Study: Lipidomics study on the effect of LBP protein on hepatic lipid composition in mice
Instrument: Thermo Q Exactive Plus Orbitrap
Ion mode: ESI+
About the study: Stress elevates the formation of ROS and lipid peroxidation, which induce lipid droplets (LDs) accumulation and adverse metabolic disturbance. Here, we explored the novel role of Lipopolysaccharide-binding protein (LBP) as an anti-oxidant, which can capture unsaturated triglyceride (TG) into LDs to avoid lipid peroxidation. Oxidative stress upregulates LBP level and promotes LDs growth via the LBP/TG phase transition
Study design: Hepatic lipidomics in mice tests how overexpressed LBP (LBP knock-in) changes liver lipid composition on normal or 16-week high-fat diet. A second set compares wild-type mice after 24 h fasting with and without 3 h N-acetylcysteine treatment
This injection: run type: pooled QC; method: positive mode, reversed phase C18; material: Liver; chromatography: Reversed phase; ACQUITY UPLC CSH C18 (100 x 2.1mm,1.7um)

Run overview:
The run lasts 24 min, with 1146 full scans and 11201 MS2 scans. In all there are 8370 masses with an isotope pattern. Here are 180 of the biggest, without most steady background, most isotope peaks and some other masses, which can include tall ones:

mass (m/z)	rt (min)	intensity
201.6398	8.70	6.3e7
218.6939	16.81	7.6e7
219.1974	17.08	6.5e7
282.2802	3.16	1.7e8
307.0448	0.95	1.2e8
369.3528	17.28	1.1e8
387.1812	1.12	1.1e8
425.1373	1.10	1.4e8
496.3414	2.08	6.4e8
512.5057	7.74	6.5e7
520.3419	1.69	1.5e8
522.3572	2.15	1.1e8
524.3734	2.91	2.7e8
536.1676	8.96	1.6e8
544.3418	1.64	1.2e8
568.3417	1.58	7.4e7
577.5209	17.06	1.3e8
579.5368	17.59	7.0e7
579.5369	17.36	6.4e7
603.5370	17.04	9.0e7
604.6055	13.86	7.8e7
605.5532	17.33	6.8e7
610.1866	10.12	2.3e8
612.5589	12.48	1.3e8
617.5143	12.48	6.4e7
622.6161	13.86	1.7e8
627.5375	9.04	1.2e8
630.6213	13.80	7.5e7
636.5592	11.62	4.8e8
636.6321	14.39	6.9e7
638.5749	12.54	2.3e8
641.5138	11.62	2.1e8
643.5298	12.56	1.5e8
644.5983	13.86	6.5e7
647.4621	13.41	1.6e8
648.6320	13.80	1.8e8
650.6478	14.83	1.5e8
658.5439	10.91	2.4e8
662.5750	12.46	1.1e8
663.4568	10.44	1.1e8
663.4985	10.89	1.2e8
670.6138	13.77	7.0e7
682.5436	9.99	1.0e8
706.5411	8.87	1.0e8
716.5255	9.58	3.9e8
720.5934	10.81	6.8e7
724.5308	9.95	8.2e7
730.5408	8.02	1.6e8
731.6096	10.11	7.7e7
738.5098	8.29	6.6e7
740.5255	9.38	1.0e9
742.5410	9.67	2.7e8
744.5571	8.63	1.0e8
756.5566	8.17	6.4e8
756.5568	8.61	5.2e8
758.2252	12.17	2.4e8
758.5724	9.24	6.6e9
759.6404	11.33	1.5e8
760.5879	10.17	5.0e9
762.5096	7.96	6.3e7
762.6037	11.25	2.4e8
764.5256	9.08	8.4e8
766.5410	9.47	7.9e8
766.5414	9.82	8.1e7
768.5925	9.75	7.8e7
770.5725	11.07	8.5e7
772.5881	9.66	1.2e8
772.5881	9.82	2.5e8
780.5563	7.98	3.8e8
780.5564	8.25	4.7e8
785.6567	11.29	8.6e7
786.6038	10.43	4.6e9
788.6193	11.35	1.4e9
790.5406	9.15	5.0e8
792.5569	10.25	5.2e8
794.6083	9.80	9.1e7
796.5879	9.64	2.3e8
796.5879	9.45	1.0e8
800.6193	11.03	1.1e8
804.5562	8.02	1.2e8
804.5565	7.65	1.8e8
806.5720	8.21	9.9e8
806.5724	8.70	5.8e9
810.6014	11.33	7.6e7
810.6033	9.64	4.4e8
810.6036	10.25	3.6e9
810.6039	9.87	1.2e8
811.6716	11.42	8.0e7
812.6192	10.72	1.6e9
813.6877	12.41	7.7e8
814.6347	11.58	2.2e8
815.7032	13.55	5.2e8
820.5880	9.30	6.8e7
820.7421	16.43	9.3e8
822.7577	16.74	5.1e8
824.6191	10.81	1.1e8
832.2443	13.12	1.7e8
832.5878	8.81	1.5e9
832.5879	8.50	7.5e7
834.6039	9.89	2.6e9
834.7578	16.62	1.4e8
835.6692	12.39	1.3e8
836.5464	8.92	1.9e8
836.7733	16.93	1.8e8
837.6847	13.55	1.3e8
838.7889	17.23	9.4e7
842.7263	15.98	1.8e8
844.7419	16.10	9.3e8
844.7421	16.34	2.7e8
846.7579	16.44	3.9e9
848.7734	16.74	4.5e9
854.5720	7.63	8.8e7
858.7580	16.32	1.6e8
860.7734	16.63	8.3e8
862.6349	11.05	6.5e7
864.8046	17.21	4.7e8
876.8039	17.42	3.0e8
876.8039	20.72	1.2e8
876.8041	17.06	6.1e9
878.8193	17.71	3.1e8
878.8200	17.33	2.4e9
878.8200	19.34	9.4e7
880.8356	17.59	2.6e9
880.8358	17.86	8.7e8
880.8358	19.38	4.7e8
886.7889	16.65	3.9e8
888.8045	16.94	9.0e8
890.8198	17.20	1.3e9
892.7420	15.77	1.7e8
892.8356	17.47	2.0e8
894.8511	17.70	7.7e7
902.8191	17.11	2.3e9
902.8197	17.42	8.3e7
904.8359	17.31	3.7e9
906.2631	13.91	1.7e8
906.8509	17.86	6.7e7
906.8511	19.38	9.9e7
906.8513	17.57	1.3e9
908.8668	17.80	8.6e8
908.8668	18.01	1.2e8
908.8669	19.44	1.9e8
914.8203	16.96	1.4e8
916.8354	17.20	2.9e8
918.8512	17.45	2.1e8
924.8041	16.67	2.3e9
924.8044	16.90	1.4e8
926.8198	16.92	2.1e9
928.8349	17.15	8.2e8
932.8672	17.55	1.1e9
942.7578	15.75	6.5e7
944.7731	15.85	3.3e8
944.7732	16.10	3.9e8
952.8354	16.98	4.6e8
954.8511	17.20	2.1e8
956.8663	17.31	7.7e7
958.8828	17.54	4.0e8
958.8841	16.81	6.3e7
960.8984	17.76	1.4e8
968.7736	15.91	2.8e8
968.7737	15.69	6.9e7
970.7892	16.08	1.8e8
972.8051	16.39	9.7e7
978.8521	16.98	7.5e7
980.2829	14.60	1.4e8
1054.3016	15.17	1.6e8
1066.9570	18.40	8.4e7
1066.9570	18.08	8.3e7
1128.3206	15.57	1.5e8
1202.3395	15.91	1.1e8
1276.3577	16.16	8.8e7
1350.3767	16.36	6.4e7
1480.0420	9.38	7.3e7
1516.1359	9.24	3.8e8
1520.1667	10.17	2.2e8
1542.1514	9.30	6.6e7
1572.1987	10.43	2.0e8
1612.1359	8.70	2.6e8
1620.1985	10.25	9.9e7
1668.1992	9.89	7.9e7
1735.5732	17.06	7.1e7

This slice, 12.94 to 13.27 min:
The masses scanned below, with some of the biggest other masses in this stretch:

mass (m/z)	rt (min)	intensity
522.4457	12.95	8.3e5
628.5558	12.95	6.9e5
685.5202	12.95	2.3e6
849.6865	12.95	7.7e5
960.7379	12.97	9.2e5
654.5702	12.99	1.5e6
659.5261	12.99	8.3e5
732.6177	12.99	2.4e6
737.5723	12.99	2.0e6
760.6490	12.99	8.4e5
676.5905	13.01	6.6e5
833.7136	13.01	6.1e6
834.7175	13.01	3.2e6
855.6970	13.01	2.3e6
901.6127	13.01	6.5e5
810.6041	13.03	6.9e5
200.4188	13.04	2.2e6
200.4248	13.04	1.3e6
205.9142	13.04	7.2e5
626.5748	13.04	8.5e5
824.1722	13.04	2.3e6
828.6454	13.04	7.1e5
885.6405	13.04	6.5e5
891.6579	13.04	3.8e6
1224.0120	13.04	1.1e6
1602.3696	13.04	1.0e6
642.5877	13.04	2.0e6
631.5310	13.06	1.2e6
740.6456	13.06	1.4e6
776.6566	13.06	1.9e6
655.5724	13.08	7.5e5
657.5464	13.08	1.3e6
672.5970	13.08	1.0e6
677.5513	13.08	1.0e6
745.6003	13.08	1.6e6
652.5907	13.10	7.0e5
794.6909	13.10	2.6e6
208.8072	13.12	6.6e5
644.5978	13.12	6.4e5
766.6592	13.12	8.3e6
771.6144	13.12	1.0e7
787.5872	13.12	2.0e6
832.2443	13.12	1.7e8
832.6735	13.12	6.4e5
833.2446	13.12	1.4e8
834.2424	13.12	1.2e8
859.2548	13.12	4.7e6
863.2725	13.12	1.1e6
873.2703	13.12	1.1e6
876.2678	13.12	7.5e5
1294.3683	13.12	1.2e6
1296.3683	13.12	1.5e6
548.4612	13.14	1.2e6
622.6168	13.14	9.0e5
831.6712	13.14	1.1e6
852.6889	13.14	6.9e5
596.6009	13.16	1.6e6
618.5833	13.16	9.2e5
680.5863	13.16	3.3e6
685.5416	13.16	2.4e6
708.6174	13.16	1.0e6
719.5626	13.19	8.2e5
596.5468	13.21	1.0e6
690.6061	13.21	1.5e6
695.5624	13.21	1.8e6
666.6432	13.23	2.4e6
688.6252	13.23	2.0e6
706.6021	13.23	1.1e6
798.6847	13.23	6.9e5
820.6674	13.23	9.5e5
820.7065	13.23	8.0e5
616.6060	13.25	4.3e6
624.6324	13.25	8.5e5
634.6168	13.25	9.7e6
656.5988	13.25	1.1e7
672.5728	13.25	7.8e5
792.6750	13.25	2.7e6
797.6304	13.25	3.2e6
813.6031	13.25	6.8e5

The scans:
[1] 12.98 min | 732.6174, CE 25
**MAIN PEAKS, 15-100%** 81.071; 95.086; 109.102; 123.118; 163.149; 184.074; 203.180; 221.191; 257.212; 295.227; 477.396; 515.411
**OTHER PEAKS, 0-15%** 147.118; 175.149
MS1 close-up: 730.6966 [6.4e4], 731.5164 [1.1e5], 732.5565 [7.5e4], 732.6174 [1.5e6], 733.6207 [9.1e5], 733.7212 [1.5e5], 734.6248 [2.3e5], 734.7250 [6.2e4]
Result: Lipid: TG 42:4 (C45H78O6, [M+NH4]+).
Peak formulas, by exact mass: 477.396 C30H53O4+; 221.191 C15H25O+; 203.180 C15H23+; 175.149 C13H19+; 163.149 C12H19+; 147.118 C11H15+; 123.118 C9H15+; 109.102 C8H13+; 95.086 C7H11+; 81.071 C6H9+

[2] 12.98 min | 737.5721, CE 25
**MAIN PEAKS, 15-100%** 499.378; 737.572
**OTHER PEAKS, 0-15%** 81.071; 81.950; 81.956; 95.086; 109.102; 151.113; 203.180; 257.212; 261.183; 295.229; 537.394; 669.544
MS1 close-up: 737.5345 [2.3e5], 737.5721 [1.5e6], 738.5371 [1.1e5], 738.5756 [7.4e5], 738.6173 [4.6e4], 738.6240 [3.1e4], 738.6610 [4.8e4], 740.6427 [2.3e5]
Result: Comes out with scan 1, and together they fit one molecule, C45H78O6, as [M+NH4]+ there and [M+Na]+ here. That would make the ion C45H78NaO6+.
Peak formulas, by exact mass: 737.572 C45H78NaO6+ (precursor); 537.394 C33H54NaO4+; 499.378 C30H52NaO4+; 295.229 C18H31O3+; 151.113 C10H15O+; 109.102 C8H13+; 95.086 C7H11+; 81.071 C6H9+

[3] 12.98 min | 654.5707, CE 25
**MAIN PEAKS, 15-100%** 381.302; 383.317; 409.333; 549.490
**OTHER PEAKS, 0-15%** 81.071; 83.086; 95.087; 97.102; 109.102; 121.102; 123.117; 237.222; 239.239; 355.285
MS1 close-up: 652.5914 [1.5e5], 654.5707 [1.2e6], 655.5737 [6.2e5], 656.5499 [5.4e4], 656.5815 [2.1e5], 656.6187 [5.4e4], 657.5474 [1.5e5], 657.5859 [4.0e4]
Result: Best ion formula, uncertain: C39H76NO6+.
Peak formulas, by exact mass: 409.333 C25H45O4+; 383.317 C23H43O4+; 381.302 C23H41O4+; 239.239 C16H31O+; 121.102 C9H13+; 109.102 C8H13+; 97.102 C7H13+; 95.087 C7H11+; 83.086 C6H11+; 81.071 C6H9+

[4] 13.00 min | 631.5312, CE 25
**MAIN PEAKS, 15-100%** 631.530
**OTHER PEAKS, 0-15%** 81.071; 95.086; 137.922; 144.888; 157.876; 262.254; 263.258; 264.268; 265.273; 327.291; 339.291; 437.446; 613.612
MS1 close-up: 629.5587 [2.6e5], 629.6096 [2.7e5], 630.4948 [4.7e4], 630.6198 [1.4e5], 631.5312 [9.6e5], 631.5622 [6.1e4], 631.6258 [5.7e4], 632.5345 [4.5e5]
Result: Best ion formula, uncertain: C38H72NaO5+. This ion alone may not settle the call.

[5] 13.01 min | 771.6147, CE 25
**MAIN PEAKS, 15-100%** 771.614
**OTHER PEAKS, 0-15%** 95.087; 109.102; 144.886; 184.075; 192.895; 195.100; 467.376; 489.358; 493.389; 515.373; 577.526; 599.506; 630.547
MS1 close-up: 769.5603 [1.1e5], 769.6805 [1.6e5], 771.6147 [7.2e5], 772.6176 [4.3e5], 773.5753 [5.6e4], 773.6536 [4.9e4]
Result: Best ion formula, uncertain: C46H84NaO7+.
Peak formulas, by exact mass: 771.614 C46H84NaO7+ (precursor); 577.526 C37H69O4+; 515.373 C30H52NaO5+; 493.389 C28H54NaO5+; 489.358 C28H50NaO5+; 195.100 C9H16NaO3+; 109.102 C8H13+; 95.087 C7H11+

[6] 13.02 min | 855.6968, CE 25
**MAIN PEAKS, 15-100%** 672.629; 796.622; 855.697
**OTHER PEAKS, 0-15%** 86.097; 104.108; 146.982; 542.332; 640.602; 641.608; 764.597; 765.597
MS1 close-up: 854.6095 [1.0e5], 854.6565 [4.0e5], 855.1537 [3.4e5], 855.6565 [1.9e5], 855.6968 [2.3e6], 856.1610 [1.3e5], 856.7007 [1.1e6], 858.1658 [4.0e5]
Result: Probably SM 42:0;O3, C47H97N2O7P, as [M+Na]+. This ion alone may not settle the call. (p = 0.80).
Peak formulas, by exact mass: 855.697 C47H97N2NaO7P+ (precursor); 796.622 C44H88NNaO7P+ (loss of C3H9N); 672.629 C42H83NNaO3+; 146.982 C2H5NaO4P+; 86.097 C5H12N+

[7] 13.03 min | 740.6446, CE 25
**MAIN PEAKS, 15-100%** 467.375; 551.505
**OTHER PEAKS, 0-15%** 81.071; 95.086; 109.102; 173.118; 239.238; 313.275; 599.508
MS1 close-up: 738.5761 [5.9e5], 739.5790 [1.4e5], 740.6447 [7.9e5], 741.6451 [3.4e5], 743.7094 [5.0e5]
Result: Best ion formula, uncertain: C44H86NO7+.
Peak formulas, by exact mass: 551.505 C35H67O4+; 467.375 C28H51O5+; 173.118 C9H17O3+; 109.102 C8H13+; 95.086 C7H11+

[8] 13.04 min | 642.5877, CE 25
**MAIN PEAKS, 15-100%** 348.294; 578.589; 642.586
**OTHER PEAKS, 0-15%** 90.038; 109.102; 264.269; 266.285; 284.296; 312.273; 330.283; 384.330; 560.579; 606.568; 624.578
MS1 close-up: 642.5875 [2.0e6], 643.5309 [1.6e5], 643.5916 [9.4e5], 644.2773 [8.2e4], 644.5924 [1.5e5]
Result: Precursor loses H2O to 624.578.

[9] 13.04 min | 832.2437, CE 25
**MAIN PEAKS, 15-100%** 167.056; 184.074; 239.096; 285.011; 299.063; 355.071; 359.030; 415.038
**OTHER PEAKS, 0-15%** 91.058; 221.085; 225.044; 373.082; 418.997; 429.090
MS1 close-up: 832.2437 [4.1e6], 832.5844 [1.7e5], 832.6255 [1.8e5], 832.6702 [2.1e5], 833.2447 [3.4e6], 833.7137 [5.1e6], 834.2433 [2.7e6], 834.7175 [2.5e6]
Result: Likely siloxane background ion. (p = 0.95)

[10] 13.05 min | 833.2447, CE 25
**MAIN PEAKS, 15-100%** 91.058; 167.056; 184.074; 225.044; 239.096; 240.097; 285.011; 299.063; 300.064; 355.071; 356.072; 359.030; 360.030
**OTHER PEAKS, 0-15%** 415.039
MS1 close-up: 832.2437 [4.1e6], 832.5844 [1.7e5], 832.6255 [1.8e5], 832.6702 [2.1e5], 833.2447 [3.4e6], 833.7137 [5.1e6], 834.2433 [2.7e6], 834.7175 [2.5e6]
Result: Likely siloxane background ion. (p = 0.95) The spectrum may be mixed.

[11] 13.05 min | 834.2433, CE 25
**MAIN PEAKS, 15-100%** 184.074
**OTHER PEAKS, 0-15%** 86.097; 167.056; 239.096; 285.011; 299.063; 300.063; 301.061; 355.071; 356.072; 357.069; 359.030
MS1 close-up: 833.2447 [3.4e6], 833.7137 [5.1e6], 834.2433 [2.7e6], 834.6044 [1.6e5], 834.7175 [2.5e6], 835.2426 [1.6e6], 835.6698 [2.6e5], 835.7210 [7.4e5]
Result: Likely siloxane background ion. A better scan would help confirm this. (p = 0.93)

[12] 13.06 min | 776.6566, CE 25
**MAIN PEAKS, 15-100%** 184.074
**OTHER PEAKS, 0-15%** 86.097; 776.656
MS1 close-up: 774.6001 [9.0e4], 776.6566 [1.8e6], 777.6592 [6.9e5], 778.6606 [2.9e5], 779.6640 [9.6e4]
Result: Likely formula C44H90NO7P ([M+H]+, ion C44H91NO7P+). (p = 0.99).
Peak formulas, by exact mass: 776.656 C44H91NO7P+ (precursor); 184.074 C5H15NO4P+

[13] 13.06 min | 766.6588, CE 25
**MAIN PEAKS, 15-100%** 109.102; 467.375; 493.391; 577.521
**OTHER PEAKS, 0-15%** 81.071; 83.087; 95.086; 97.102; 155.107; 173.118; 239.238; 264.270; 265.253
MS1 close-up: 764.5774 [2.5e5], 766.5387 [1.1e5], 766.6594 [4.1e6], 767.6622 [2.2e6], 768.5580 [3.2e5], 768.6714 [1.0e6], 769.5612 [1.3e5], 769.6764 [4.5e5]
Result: Comes out with scan 5, and together they fit one molecule, C46H84O7, as [M+Na]+ there and [M+NH4]+ here. That would make the ion C46H88NO7+.
Peak formulas, by exact mass: 577.521 C37H69O4+; 493.391 C30H53O5+; 467.375 C28H51O5+; 239.238 C16H31O+; 173.118 C9H17O3+; 155.107 C9H15O2+; 109.102 C8H13+; 95.086 C7H11+; 83.087 C6H11+; 81.071 C6H9+

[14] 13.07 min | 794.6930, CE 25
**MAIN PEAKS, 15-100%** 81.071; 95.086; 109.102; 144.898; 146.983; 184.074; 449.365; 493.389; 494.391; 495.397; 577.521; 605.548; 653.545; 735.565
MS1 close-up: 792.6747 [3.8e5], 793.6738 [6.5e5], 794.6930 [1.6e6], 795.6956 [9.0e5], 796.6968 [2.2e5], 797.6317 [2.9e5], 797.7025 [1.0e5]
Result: Small ions: 109.102 C8H13+, 95.086 C7H11+, 81.071 C6H9+.

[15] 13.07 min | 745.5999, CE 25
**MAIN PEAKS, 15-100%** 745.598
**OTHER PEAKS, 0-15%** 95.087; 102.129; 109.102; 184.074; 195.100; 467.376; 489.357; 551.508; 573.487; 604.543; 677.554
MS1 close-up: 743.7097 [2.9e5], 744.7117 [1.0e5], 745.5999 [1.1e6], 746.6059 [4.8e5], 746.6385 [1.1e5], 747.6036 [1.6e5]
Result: Likely formula C44H82O7 ([M+Na]+, ion C44H82NaO7+). (p = 0.94).
Peak formulas, by exact mass: 745.598 C44H82NaO7+ (precursor); 489.357 C28H50NaO5+; 195.100 C9H16NaO3+; 109.102 C8H13+; 95.087 C7H11+
Ranked candidates for C44H82O7 [M+Na]+: CCCCCCCCCCCCCCCC(=O)OCC(COC(=O)CCCCCCCCCCCCCCC)OC(=O)CC(C)C(C)C(C)C=O: 5%; something else: 95%

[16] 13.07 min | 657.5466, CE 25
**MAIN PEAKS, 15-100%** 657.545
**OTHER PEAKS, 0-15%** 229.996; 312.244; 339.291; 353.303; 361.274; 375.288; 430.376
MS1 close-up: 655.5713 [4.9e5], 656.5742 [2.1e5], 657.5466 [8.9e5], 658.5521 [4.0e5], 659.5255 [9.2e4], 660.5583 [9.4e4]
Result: Best ion formula, uncertain: C40H74NaO5+.
Peak formulas, by exact mass: 657.545 C40H74NaO5+ (precursor); 375.288 C22H40NaO3+; 361.274 C21H38NaO3+; 312.244 C20H33NaO+•

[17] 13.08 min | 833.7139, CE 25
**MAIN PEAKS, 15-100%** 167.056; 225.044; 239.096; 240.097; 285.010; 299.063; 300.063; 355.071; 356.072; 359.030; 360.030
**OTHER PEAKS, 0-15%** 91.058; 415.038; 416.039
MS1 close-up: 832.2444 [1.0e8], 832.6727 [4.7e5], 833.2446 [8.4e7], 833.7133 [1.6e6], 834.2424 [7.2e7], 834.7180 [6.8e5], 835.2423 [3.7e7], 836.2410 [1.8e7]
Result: Appears at about the same time as scan 6, and the two masses fit one molecule, C47H97N2O7P, as [M+Na]+ there and [M+H]+ here. From this scan alone: Likely siloxane background ion. (p = 0.95) The spectrum may be mixed.

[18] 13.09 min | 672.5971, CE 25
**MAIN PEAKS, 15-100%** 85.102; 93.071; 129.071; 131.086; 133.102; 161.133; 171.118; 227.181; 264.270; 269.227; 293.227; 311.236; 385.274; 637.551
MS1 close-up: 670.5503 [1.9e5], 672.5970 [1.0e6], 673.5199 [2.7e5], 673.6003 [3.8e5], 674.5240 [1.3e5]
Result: Ion formula C43H78NO4+; adduct and structure open. (p = 0.96).
Peak formulas, by exact mass: 269.227 C20H29+; 264.270 C18H34N+; 227.181 C17H23+; 171.118 C13H15+; 161.133 C12H17+; 133.102 C10H13+; 131.086 C10H11+; 129.071 C10H9+; 93.071 C7H9+; 85.102 C6H13+

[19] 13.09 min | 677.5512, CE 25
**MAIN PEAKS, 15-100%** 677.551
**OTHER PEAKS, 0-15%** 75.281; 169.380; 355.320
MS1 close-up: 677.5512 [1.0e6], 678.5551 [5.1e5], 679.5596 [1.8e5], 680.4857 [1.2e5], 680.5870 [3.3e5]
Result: Ion formula C43H74NaO4+; adduct and structure open. This ion alone may not settle the call.

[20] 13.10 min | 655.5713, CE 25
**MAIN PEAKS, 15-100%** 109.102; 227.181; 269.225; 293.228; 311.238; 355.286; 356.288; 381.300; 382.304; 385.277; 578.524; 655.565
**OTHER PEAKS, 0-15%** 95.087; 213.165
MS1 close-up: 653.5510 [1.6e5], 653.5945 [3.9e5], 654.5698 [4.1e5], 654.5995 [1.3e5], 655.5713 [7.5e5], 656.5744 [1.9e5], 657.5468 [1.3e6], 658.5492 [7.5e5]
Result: Small ions: 109.102 C8H13+, 95.087 C7H11+.

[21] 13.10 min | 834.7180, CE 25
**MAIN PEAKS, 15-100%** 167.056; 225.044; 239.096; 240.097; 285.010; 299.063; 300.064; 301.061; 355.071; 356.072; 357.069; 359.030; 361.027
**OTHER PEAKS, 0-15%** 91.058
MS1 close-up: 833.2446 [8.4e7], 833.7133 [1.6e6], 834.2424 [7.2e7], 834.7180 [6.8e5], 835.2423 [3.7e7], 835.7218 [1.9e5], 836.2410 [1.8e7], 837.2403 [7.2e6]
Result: Likely siloxane background ion. (p = 0.95) The spectrum may be mixed.

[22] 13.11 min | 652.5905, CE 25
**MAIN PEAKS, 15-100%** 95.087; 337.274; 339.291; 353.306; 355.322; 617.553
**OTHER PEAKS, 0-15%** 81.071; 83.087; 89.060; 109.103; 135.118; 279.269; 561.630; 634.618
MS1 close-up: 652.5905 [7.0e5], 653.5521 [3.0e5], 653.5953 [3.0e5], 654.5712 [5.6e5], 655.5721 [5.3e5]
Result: diacylglycerol; DG 18:1_19:1; C40H74O5; [M+NH4]+.
Peak formulas, by exact mass: 617.553 C40H73O4+ (loss of H2O + NH3); 355.322 C22H43O3+; 353.306 C22H41O3+; 339.291 C21H39O3+; 135.118 C10H15+; 109.103 C8H13+; 95.087 C7H11+; 83.087 C6H11+; 81.071 C6H9+

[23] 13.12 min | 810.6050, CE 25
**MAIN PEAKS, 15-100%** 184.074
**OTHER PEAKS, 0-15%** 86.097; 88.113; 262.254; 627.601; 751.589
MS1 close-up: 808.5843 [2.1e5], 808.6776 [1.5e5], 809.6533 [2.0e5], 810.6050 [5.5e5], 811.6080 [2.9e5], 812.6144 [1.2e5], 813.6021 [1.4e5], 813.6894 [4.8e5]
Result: Likely formula C46H84NO8P ([M+H]+, ion C46H85NO8P+). (p = 0.90).
Peak formulas, by exact mass: 184.074 C5H15NO4P+; 88.113 C5H14N+; 86.097 C5H12N+

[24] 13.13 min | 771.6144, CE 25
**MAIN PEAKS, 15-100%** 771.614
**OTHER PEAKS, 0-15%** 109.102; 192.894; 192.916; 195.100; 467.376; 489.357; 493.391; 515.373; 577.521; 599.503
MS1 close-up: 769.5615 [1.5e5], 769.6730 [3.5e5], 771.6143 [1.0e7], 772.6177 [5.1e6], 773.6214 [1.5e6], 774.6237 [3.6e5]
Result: Best ion formula, uncertain: C46H84NaO7+.
Peak formulas, by exact mass: 771.614 C46H84NaO7+ (precursor); 599.503 C37H68NaO4+; 577.521 C35H70NaO4+; 515.373 C30H52NaO5+; 489.357 C28H50NaO5+; 195.100 C9H16NaO3+; 109.102 C8H13+

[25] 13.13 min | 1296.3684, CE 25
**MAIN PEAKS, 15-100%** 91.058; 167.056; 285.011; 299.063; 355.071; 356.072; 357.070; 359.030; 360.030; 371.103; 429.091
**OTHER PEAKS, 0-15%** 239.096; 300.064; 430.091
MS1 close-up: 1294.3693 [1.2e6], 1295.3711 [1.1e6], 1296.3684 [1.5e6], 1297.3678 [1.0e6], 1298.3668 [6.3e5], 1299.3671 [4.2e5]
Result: Likely siloxane background ion. (p = 0.95)

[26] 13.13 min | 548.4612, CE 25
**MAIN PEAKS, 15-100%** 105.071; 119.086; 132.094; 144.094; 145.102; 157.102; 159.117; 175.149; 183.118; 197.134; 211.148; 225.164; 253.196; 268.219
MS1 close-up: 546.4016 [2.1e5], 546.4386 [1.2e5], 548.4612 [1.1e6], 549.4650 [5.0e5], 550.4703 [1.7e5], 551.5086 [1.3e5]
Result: Small ions: 157.102 C12H13+, 145.102 C11H13+, 119.086 C9H11+, 105.071 C8H9+.

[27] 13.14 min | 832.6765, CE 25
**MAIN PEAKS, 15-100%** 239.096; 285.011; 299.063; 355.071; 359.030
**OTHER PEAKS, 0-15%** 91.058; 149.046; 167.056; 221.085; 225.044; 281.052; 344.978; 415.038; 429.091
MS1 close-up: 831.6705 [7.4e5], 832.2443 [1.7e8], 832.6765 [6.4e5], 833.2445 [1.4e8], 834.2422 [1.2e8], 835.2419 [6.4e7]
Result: Likely siloxane background ion. (p = 0.95) The spectrum may be mixed.

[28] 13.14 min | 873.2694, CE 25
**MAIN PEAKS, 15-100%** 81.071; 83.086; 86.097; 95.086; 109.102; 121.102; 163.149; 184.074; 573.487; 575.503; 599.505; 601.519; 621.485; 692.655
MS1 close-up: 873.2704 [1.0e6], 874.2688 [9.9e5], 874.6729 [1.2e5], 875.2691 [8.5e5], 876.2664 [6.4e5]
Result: Small ions: 163.149 C12H19+, 121.102 C9H13+, 109.102 C8H13+, 95.086 C7H11+, 86.097 C5H12N+, 83.086 C6H11+, 81.071 C6H9+.

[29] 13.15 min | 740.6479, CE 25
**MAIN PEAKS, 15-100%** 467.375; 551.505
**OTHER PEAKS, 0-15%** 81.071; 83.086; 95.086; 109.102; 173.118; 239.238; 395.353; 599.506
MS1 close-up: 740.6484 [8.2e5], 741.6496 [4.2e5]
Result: Appears at about the same time as scan 15, and together they fit one molecule, C44H82O7, as [M+Na]+ there and [M+NH4]+ here. From this scan alone: Small ions: 109.102 C8H13+, 95.086 C7H11+, 81.071 C6H9+.

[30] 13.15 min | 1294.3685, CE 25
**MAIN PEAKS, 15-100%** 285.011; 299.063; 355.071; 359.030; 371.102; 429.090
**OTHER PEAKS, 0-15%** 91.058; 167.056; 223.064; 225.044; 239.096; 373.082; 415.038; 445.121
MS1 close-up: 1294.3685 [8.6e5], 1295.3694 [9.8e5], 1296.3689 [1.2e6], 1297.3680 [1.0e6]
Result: Likely siloxane background ion. (p = 0.95)

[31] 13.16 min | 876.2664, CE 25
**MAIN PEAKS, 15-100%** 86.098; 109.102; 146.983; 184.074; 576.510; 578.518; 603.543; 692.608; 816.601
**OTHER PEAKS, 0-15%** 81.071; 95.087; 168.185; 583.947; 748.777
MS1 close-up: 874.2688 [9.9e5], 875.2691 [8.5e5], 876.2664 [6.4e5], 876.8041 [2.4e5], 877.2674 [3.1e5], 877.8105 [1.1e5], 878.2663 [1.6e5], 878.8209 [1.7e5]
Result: Small ions: 109.102 C8H13+, 95.087 C7H11+, 86.098 C5H12N+, 81.071 C6H9+.

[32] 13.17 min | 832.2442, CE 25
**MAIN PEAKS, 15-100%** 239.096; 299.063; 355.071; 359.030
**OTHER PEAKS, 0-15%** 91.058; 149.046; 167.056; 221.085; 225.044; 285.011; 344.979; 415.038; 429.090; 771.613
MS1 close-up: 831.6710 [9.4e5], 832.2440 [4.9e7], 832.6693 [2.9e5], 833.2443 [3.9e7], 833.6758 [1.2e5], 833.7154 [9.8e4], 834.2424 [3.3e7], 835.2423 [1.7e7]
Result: Likely siloxane background ion. (p = 0.95)

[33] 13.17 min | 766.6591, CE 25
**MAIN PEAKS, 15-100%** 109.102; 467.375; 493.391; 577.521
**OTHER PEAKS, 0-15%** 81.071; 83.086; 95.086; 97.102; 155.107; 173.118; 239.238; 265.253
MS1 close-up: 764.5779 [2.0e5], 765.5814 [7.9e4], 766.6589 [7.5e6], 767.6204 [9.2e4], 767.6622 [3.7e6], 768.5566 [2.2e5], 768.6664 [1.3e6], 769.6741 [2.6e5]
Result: Elutes with scan 5, and the two masses fit one molecule, C46H84O7, as [M+Na]+ there and [M+NH4]+ here. That would make the ion C46H88NO7+.
Peak formulas, by exact mass: 577.521 C37H69O4+; 493.391 C30H53O5+; 467.375 C28H51O5+; 239.238 C16H31O+; 173.118 C9H17O3+; 155.107 C9H15O2+; 109.102 C8H13+; 97.102 C7H13+; 95.086 C7H11+; 83.086 C6H11+; 81.071 C6H9+

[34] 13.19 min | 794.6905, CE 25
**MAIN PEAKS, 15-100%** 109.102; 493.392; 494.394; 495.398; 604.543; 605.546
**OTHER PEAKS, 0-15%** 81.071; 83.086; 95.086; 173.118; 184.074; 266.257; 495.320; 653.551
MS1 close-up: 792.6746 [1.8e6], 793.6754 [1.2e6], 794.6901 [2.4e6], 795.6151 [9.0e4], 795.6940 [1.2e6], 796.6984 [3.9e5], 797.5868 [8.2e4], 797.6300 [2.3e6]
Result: Best ion formula, uncertain: C48H92NO7+.

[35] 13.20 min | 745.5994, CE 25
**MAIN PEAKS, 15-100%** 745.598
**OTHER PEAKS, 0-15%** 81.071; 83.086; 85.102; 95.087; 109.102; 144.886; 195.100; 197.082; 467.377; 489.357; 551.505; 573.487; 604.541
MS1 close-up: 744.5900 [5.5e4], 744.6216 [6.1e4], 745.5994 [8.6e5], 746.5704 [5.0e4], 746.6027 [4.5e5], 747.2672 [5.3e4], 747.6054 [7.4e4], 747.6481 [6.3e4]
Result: Likely formula C44H82O7 ([M+Na]+, ion C44H82NaO7+). (p = 0.72).
Peak formulas, by exact mass: 745.598 C44H82NaO7+ (precursor); 573.487 C35H66NaO4+; 551.505 C33H68NaO4+; 489.357 C28H50NaO5+; 467.377 C28H51O5+; 197.082 C10H13O4+; 195.100 C9H16NaO3+; 109.102 C8H13+; 95.087 C7H11+; 85.102 C6H13+; 83.086 C6H11+; 81.071 C6H9+
Ranked candidates for C44H82O7 [M+Na]+: CCCCCCCCCCCCCCCC(=O)OCC(COC(=O)CCCCCCCCCCCCCCC)OC(=O)CC(C)C(C)C(C)C=O: 17%; something else: 83%

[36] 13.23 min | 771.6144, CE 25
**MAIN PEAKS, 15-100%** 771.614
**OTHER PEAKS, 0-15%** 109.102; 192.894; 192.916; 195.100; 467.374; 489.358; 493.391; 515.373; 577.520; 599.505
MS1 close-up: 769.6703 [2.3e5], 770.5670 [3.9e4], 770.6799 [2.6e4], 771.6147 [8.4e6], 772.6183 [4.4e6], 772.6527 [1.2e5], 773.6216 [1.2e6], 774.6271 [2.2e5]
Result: Best ion formula, uncertain: C46H84NaO7+.
Peak formulas, by exact mass: 771.614 C46H84NaO7+ (precursor); 599.505 C37H68NaO4+; 577.520 C35H70NaO4+; 515.373 C30H52NaO5+; 489.358 C28H50NaO5+; 467.374 C26H52NaO5+; 195.100 C9H16NaO3+; 109.102 C8H13+

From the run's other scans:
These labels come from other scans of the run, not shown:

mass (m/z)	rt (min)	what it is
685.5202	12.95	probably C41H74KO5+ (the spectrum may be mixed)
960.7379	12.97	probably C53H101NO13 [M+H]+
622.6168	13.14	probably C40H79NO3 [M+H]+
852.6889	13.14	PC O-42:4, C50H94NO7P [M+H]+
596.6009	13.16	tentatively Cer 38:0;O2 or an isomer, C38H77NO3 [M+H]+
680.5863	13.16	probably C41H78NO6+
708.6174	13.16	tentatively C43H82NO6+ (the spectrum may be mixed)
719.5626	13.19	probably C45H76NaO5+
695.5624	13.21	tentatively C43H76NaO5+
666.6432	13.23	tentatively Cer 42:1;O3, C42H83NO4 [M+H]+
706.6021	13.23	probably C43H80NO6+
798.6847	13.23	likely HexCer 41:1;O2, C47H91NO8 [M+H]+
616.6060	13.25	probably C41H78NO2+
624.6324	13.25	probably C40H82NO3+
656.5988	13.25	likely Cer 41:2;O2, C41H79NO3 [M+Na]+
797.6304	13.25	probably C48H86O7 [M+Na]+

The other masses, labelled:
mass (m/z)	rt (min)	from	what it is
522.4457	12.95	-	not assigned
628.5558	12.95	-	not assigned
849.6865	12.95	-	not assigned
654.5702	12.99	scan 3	tentatively C39H76NO6+
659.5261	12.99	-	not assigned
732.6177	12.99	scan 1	TG 42:4, C45H78O6 [M+NH4]+
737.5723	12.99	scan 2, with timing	probably [M+Na]+ of the molecule that gives 732.6177 (TG 42:4)
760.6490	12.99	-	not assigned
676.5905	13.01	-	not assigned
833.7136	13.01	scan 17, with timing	probably [M+H]+ of the molecule that gives 855.6970 (likely SM 42:0;O3)
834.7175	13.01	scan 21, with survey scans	probably an isotope peak of 833.7136
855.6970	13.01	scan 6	likely SM 42:0;O3, C47H97N2O7P [M+Na]+
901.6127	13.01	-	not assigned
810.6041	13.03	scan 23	probably C46H84NO8P [M+H]+
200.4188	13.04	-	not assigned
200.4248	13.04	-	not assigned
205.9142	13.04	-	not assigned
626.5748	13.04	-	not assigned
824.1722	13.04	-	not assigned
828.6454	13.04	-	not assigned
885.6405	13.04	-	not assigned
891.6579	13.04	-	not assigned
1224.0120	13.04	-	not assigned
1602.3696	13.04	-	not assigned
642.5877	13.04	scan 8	not assigned
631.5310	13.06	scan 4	tentatively C38H72NaO5+
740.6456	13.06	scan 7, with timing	probably [M+NH4]+ of the molecule that gives 745.6003 (C44H82O7)
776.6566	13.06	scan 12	probably C44H90NO7P [M+H]+
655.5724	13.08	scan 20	not assigned
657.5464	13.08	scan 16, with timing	probably [M+Na]+ of the molecule that gives 652.5907 (DG 18:1_19:1)
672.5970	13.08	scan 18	C43H78NO4+
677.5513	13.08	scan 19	probably C43H74NaO4+
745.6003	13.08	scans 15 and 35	probably C44H82O7 [M+Na]+
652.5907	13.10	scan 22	DG 18:1_19:1, C40H74O5 [M+NH4]+
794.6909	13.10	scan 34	tentatively C48H92NO7+
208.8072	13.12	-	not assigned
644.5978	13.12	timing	probably [M+Na]+ of the molecule that gives 622.6168 (C40H79NO3)
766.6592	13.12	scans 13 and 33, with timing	probably [M+NH4]+ of the molecule that gives 771.6144 (tentatively C46H84O7)
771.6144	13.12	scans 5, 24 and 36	tentatively C46H84NaO7+, which with 766.6592 and 787.5872 fits [M+Na]+ of C46H84O7
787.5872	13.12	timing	probably [M+K]+ of the molecule that gives 771.6144 (tentatively C46H84O7)
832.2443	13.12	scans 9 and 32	probably a siloxane background ion
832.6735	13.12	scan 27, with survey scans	probably an isotope peak of 831.6712
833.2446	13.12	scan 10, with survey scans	probably an isotope peak of 832.2443
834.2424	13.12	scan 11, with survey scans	probably an isotope peak of 832.2443
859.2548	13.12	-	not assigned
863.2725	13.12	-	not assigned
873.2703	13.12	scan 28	not assigned
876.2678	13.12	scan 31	not assigned
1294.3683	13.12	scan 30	probably a siloxane background ion
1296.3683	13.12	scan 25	probably a siloxane background ion
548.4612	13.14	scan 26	not assigned
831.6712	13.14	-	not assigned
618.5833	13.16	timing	probably [M+Na]+ of the molecule that gives 596.6009 (tentatively Cer 38:0;O2 or an isomer)
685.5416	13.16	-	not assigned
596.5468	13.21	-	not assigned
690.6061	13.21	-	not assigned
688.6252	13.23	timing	probably [M+Na]+ of the molecule that gives 666.6432 (tentatively Cer 42:1;O3)
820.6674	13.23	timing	probably [M+Na]+ of the molecule that gives 798.6847 (likely HexCer 41:1;O2)
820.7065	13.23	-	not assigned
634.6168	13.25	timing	probably [M+H]+ of the molecule that gives 656.5988 (likely Cer 41:2;O2)
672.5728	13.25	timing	probably [M+K]+ of the molecule that gives 656.5988 (likely Cer 41:2;O2)
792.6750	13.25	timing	probably [M+NH4]+ of the molecule that gives 797.6304 (C48H86O7)
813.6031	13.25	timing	probably [M+K]+ of the molecule that gives 797.6304 (C48H86O7)

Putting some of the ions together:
- At 12.99 min, 2 masses probably come from one molecule, TG 42:4 (C45H78O6): 732.6177 [M+NH4]+ and 737.5723 [M+Na]+.
- At 13.01 min, 2 masses probably come from one molecule, likely SM 42:0;O3 (C47H97N2O7P): 855.6970 [M+Na]+ and 833.7136 [M+H]+.
- At 13.08 min, 2 masses probably come from one molecule, C44H82O7: 745.6003 [M+Na]+ and 740.6456 [M+NH4]+.
- At 13.10 min, 2 masses probably come from one molecule, DG 18:1_19:1 (C40H74O5): 652.5907 [M+NH4]+ and 657.5464 [M+Na]+.
- At 13.12 min, 3 masses probably come from one molecule, C46H84O7: 771.6144 [M+Na]+, 766.6592 [M+NH4]+ and 787.5872 [M+K]+.
- At 13.14 min, 2 masses probably come from one molecule, C40H79NO3: 622.6168 [M+H]+ and 644.5978 [M+Na]+.
- At 13.16 min, 2 masses probably come from one molecule, tentatively Cer 38:0;O2 or an isomer (C38H77NO3): 596.6009 [M+H]+ and 618.5833 [M+Na]+.
- At 13.23 min, 2 masses probably come from one molecule, likely HexCer 41:1;O2 (C47H91NO8): 798.6847 [M+H]+ and 820.6674 [M+Na]+.
- At 13.23 min, 2 masses probably come from one molecule, tentatively Cer 42:1;O3 (C42H83NO4): 666.6432 [M+H]+ and 688.6252 [M+Na]+.
- At 13.25 min, 3 masses probably come from one molecule, likely Cer 41:2;O2 (C41H79NO3): 656.5988 [M+Na]+, 634.6168 [M+H]+ and 672.5728 [M+K]+.
- At 13.25 min, 3 masses probably come from one molecule, C48H86O7: 797.6304 [M+Na]+, 792.6750 [M+NH4]+ and 813.6031 [M+K]+.